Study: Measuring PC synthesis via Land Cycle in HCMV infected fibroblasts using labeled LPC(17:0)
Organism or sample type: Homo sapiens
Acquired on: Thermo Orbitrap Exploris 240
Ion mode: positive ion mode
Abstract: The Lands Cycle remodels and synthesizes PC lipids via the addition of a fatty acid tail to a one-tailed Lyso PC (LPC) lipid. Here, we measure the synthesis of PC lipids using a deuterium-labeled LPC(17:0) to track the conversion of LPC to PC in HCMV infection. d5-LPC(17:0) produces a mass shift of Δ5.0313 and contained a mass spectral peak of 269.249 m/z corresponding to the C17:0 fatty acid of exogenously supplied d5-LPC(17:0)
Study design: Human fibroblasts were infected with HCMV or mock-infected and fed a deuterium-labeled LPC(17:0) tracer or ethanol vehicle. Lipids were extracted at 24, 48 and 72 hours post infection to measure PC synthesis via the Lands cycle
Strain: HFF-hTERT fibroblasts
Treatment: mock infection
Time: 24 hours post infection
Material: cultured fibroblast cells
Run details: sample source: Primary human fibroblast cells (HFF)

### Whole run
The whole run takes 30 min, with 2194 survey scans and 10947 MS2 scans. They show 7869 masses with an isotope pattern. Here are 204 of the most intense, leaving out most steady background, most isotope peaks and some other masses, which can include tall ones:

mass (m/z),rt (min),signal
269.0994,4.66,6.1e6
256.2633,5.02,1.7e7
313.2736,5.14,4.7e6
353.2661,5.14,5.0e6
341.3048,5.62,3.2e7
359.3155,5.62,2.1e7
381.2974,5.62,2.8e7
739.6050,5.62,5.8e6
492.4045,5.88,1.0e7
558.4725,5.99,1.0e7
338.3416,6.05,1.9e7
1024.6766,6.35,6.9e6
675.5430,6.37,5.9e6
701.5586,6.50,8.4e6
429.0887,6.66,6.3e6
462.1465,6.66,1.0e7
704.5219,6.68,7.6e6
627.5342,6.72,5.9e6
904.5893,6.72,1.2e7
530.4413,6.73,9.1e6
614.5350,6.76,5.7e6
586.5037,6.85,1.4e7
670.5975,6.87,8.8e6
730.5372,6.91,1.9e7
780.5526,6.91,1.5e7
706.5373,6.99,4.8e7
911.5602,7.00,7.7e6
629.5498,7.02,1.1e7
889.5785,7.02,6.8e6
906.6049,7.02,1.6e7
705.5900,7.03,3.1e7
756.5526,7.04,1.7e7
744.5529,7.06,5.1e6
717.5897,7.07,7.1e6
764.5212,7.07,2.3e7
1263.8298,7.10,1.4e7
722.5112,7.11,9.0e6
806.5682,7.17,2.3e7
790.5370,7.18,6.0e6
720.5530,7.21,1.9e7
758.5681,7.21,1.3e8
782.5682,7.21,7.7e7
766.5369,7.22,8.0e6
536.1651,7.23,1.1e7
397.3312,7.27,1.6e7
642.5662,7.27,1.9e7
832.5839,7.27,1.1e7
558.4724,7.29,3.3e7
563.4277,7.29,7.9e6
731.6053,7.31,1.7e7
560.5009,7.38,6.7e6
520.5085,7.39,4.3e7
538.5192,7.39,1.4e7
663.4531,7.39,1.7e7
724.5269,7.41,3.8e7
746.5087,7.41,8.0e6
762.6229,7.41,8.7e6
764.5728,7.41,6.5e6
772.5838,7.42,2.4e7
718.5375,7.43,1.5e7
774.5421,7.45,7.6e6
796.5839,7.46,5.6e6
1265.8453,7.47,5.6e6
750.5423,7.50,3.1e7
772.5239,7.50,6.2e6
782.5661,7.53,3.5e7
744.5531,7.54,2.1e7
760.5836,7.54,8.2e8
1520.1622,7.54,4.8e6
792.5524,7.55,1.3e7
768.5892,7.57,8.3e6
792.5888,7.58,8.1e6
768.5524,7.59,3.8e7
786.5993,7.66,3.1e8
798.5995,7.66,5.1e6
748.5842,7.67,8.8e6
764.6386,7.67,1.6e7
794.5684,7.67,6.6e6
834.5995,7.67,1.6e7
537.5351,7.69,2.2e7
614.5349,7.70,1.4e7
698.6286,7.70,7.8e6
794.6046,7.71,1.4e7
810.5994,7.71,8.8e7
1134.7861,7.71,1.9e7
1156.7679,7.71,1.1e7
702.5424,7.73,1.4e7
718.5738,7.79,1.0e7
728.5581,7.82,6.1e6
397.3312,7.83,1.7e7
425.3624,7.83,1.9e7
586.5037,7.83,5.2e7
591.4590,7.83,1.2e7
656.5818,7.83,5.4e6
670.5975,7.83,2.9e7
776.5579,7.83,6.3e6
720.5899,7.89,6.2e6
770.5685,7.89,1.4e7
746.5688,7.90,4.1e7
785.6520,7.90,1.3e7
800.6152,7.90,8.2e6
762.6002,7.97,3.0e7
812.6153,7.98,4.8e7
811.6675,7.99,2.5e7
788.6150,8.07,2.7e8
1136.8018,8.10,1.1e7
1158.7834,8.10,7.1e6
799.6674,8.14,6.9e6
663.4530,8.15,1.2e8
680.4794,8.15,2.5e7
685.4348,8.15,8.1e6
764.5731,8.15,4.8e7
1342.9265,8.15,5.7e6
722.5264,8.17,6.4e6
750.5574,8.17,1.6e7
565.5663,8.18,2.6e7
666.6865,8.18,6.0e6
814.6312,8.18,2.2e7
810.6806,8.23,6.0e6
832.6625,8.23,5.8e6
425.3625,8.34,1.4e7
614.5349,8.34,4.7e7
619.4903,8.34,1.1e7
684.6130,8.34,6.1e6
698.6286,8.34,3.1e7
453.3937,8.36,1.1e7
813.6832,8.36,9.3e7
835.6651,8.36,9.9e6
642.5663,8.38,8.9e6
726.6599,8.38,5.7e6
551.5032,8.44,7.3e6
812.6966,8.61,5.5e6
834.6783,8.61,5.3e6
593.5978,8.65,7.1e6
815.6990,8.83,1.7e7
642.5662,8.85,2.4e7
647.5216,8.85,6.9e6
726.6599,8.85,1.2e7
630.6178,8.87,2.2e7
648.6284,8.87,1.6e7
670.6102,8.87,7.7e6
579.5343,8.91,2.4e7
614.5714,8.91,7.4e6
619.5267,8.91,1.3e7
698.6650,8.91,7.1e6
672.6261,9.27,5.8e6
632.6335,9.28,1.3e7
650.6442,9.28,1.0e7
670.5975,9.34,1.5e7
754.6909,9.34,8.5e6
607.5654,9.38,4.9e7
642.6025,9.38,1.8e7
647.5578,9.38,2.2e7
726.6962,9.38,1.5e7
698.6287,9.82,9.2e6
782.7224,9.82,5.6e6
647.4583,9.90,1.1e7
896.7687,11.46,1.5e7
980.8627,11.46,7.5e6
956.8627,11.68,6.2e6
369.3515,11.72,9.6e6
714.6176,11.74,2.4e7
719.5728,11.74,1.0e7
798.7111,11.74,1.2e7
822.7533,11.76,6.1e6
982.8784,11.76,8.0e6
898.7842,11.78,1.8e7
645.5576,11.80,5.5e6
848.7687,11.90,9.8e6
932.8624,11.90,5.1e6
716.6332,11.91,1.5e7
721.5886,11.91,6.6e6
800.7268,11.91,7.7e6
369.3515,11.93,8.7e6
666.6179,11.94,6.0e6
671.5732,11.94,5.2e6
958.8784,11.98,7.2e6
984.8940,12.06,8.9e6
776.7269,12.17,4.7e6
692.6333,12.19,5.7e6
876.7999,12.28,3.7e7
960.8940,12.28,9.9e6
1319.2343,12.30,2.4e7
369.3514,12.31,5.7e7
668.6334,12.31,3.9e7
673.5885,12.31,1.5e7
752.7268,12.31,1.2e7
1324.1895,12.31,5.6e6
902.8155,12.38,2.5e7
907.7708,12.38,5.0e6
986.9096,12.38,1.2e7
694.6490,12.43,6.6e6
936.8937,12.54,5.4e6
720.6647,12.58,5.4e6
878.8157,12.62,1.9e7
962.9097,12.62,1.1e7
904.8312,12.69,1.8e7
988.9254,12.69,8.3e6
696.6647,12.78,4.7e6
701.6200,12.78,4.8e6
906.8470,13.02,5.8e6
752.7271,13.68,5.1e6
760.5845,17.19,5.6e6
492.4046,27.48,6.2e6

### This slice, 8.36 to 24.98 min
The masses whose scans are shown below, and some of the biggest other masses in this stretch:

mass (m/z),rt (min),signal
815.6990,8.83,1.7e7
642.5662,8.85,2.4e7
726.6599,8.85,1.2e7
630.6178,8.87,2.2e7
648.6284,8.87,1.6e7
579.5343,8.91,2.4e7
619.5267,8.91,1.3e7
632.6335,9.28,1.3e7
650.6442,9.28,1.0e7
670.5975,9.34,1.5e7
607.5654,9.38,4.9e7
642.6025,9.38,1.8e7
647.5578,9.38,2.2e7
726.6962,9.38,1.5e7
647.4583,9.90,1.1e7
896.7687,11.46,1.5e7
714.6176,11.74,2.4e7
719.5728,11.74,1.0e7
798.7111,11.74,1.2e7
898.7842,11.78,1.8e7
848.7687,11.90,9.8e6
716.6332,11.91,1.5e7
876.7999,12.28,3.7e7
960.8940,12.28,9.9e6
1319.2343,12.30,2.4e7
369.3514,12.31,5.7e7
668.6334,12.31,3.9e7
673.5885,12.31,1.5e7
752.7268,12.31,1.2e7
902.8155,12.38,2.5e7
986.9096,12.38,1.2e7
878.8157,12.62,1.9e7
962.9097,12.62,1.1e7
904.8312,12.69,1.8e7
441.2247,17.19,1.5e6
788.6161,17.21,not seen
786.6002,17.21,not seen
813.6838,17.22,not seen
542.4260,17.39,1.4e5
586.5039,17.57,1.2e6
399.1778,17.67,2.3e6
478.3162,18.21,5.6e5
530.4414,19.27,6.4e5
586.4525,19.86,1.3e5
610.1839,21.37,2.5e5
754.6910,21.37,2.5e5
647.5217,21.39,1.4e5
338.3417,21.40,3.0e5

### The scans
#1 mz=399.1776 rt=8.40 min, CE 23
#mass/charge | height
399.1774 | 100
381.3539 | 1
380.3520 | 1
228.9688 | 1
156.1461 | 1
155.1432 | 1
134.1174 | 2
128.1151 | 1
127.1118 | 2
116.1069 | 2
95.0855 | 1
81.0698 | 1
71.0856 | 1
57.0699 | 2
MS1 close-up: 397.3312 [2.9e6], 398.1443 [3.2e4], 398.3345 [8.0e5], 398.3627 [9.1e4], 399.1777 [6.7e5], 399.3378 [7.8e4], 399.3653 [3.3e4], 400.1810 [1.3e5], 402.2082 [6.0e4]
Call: Best ion formula, uncertain: C21H28NaO6+. This ion alone may not settle the call.

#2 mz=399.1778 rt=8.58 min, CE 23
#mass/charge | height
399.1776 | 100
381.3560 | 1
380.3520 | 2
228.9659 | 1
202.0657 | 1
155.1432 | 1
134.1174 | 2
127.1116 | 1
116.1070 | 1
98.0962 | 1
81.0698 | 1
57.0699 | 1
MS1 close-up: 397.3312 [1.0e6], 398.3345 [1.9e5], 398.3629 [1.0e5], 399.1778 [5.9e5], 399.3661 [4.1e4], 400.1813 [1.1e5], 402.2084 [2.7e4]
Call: Best ion formula, uncertain: C21H28NaO6+. This ion alone may not settle the call.

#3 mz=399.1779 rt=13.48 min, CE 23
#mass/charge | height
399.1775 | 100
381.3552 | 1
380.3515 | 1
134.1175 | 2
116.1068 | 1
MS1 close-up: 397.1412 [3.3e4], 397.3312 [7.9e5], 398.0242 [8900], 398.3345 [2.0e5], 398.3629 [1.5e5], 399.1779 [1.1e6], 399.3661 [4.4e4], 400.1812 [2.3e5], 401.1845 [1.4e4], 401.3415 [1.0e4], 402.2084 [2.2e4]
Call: Best ion formula, uncertain: C21H28NaO6+. This ion alone may not settle the call.

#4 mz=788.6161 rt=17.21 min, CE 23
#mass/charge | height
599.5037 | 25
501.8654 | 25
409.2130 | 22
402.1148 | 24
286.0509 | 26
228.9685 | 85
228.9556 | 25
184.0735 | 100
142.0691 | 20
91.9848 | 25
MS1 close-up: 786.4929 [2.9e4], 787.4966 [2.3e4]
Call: Fragments are those of a phosphatidylcholine. Mass fits PC 36:1, C44H86NO8P, as [M+H]+.
Fragment ions:
  184.0735 C5H15NO4P+
  409.2130 C22H34O5P+

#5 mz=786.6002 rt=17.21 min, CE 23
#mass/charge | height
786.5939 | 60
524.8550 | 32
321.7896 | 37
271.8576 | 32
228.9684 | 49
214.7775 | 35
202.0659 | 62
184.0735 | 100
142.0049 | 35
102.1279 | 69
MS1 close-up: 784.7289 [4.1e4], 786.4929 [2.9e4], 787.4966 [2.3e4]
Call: PC 36:2, C44H84NO8P, [M+H]+; phosphatidylcholine by its class-specific fragments.
Fragment ions:
  102.1279 C6H16N+
  184.0735 C5H15NO4P+
  202.0659 C15H8N+
  786.5939 C44H85NO8P+ (precursor)

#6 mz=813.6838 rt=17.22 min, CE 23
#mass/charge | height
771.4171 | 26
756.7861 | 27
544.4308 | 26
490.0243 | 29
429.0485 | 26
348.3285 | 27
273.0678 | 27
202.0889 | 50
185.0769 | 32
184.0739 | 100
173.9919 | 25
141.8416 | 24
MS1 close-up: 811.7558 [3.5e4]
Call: sphingomyelin; SM 42:2;O2; C47H93N2O6P; [M+H]+. Only the total of carbons and double bonds is known.
Fragment ions:
  184.0739 C5H15NO4P+

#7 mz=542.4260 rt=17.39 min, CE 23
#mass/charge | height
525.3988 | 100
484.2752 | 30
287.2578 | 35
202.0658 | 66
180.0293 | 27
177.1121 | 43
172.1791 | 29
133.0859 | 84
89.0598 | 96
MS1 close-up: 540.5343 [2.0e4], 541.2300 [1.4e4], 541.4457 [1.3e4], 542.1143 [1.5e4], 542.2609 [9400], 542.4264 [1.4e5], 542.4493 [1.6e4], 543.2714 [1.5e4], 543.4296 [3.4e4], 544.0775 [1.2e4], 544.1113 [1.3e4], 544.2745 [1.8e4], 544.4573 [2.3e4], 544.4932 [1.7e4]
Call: C27H60NO9+; most likely C27H56O9 as [M+NH4]+. No structure assigned. Class: Organooxygen compounds.
Ranked candidates for C27H56O9 [M+NH4]+:
  CCCCCCCCCCCOCCOCCOCCOCCOCCOCCOCCOCCO: 0.46
  other: 0.54
Fragment ions:
  89.0598 C4H9O2+
  133.0859 C6H13O3+
  177.1121 C8H17O4+
  287.2578 C17H35O3+
  525.3988 C27H57O9+

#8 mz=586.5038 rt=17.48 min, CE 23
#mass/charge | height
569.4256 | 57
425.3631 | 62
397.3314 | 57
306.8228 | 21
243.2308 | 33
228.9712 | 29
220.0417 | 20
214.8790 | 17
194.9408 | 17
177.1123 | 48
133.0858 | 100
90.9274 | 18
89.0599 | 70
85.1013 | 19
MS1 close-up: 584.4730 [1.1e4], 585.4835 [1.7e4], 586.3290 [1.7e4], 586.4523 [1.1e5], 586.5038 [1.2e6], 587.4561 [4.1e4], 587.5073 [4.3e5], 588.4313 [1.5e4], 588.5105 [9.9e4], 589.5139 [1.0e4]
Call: Best ion formula, uncertain: C34H68NO6+.
Fragment ions:
  85.1013 C6H13+
  397.3314 C24H45O4+
  425.3631 C26H49O4+

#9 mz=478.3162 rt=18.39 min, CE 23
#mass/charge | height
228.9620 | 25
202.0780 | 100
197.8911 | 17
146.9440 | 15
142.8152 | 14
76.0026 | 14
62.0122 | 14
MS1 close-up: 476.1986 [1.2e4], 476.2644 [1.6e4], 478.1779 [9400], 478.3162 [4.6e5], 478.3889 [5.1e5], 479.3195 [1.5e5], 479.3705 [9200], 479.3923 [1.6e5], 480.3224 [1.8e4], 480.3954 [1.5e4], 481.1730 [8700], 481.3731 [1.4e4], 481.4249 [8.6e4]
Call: Tentative formulas, best first: C27H44NO6+, score 0.23. The spectrum may be mixed.

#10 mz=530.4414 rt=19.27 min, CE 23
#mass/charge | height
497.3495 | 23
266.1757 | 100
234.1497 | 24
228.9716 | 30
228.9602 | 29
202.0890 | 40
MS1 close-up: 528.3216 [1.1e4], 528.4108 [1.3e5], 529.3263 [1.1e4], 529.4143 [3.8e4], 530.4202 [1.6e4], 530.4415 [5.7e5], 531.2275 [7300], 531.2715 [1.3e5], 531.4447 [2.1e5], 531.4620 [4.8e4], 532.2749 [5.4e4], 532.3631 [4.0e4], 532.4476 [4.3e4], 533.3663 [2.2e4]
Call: Best ion formula, uncertain: C30H60NO6+. This scan alone may not settle the call.
Fragment ions:
  234.1497 C14H20NO2+
  266.1757 C15H24NO3+

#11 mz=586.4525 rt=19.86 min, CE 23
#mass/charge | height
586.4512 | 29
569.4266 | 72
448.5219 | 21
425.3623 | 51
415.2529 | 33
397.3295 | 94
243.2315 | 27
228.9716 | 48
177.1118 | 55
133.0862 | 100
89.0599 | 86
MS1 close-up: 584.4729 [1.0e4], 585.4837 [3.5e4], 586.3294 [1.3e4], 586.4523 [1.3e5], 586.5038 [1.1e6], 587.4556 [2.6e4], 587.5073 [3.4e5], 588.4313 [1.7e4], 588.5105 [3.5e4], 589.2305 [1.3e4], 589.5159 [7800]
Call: C29H64NO10+; most likely C29H60O10 as [M+NH4]+. No structure assigned. Class: Organooxygen compounds.
Ranked candidates for C29H60O10 [M+NH4]+:
  CCCCCCCCCCCOCCOCCOCCOCCOCCOCCOCCOCCOCCO: 0.52
  other: 0.48
Fragment ions:
  89.0599 C4H9O2+
  133.0862 C6H13O3+
  177.1118 C8H17O4+
  243.2315 C15H31O2+
  415.2529 C18H39O10+
  425.3623 C26H49O4+
  569.4266 C29H61O10+
  586.4512 C29H64NO10+ (precursor)

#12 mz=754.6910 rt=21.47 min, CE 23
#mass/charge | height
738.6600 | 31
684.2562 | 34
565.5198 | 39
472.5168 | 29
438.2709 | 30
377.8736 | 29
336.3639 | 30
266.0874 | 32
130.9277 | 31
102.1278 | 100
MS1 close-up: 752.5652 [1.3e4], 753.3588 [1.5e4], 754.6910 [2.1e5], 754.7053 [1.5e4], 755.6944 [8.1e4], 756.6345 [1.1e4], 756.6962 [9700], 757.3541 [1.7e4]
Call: The ion is C46H92NO6+.

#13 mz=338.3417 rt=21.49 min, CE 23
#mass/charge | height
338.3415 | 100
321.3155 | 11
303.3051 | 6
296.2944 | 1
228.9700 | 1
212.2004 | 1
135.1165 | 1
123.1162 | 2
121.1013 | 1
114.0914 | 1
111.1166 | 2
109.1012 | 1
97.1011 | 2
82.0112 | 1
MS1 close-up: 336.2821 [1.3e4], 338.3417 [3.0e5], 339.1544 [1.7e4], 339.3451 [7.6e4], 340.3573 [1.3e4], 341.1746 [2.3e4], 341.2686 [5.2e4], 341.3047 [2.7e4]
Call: A weak lead: FA 22:1 amide, C22H43NO, [M+H]+.
Fragment ions:
  97.1011 C7H13+
  109.1012 C8H13+
  111.1166 C8H15+
  114.0914 C6H12NO+
  121.1013 C9H13+
  123.1162 C9H15+
  135.1165 C10H15+
  212.2004 C13H26NO+
  296.2944 C19H38NO+
  303.3051 C22H39+
  321.3155 C22H41O+
  338.3415 C22H44NO+ (precursor)

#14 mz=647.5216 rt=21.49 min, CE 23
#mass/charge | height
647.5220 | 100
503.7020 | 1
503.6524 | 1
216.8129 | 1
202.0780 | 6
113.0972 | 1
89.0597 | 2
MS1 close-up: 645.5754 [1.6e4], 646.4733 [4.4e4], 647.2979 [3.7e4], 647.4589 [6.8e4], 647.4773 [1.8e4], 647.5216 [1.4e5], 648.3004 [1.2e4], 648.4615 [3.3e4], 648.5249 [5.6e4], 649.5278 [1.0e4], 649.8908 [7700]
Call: The ion is C38H72NaO6+. This ion alone may not settle the call.

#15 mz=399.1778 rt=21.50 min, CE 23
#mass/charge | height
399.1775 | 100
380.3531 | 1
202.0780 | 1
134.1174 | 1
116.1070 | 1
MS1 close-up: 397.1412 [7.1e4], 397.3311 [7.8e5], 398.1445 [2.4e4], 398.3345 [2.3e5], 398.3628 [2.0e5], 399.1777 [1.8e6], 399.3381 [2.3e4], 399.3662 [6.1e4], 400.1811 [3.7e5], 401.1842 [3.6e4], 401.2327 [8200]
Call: Best ion formula, uncertain: C21H28NaO6+. This ion alone may not settle the call.

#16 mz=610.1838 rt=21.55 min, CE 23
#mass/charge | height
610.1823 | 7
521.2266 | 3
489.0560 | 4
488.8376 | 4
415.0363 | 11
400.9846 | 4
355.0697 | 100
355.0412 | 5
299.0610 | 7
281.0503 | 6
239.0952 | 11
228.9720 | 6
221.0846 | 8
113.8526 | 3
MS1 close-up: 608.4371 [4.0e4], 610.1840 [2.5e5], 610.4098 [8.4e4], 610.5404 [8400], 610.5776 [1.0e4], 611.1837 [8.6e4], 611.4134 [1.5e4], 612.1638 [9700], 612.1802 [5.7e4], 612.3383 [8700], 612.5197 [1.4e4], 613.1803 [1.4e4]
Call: Likely siloxane background ion.

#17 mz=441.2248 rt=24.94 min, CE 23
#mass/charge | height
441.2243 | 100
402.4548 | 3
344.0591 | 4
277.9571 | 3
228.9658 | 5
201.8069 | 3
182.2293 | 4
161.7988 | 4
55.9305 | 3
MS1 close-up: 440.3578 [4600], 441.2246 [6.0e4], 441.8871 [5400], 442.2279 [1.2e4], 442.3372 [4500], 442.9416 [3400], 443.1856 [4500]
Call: Best ion formula, uncertain: C24H34NaO6+. This ion alone may not settle the call.

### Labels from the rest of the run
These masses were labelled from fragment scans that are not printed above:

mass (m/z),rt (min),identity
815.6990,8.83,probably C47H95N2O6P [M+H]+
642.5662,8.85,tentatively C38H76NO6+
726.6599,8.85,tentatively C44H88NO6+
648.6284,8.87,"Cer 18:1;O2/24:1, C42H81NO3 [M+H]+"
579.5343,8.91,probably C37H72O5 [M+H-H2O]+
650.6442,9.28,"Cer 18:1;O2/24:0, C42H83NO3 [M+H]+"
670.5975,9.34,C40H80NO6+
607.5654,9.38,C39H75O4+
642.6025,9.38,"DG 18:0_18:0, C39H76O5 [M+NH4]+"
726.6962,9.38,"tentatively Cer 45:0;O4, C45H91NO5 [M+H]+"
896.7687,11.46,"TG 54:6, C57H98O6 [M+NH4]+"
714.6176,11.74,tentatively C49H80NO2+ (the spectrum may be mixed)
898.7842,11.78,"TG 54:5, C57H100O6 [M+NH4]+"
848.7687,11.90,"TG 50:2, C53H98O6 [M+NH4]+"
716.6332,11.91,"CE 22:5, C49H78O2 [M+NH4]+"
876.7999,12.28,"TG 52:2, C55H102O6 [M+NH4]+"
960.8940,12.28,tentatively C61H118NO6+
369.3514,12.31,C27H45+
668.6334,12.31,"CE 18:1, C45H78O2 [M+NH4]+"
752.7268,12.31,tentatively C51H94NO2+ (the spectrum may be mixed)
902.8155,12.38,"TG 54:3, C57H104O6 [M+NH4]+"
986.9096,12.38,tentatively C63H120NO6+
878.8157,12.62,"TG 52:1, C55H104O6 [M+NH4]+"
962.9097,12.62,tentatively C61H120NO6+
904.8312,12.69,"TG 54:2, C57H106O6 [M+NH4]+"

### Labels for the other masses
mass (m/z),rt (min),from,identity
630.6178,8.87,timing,probably [M+H-H2O]+ of the molecule that gives 648.6284 (Cer 18:1;O2/24:1)
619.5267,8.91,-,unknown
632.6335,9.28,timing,probably [M+H-H2O]+ of the molecule that gives 650.6442 (Cer 18:1;O2/24:0)
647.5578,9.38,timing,probably [M+Na]+ of the molecule that gives 642.6025 (DG 18:0_18:0)
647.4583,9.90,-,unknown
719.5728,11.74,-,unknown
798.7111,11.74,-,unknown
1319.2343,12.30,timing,probably [2M+NH4]+ of the molecule that gives 668.6334 (CE 18:1)
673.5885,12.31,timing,probably [M+Na]+ of the molecule that gives 668.6334 (CE 18:1)
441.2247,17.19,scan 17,tentatively C24H34NaO6+
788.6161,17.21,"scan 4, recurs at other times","PC 36:1, C44H86NO8P [M+H]+ (not in the survey scan, so doubtful) (perhaps background, or a peak's tail)"
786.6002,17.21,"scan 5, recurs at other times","PC 36:2, C44H84NO8P [M+H]+ (not in the survey scan, so doubtful) (perhaps background, or a peak's tail)"
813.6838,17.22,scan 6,"SM 42:2;O2, C47H93N2O6P [M+H]+ (not in the survey scan, so doubtful)"
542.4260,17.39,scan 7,probably C27H56O9 [M+NH4]+
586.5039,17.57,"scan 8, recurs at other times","tentatively C34H68NO6+ (perhaps background, or a peak's tail)"
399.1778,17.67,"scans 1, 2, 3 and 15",tentatively C21H28NaO6+
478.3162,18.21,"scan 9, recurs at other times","unknown (perhaps background, or a peak's tail)"
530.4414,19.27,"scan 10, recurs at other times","tentatively C30H60NO6+ (perhaps background, or a peak's tail)"
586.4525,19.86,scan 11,probably C29H60O10 [M+NH4]+
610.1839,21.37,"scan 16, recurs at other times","probably a siloxane background ion (perhaps background, or a peak's tail)"
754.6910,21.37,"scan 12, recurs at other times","probably C46H92NO6+ (perhaps background, or a peak's tail)"
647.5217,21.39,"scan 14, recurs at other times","probably C38H72NaO6+ (perhaps background, or a peak's tail)"
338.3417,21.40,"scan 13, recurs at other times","tentatively FA 22:1 amide, C22H43NO [M+H]+, usually a lab contaminant (perhaps background, or a peak's tail)"

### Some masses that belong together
- At 8.87 min, 2 masses probably come from one molecule, Cer 18:1;O2/24:1 (C42H81NO3): 648.6284 [M+H]+ and 630.6178 [M+H-H2O]+.
- At 9.28 min, 2 masses probably come from one molecule, Cer 18:1;O2/24:0 (C42H83NO3): 650.6442 [M+H]+ and 632.6335 [M+H-H2O]+.
- At 9.38 min, 2 masses probably come from one molecule, DG 18:0_18:0 (C39H76O5): 642.6025 [M+NH4]+ and 647.5578 [M+Na]+.
- At 12.31 min, 3 masses probably come from one molecule, CE 18:1 (C45H78O2): 668.6334 [M+NH4]+, 673.5885 [M+Na]+ and 1319.2343 [2M+NH4]+.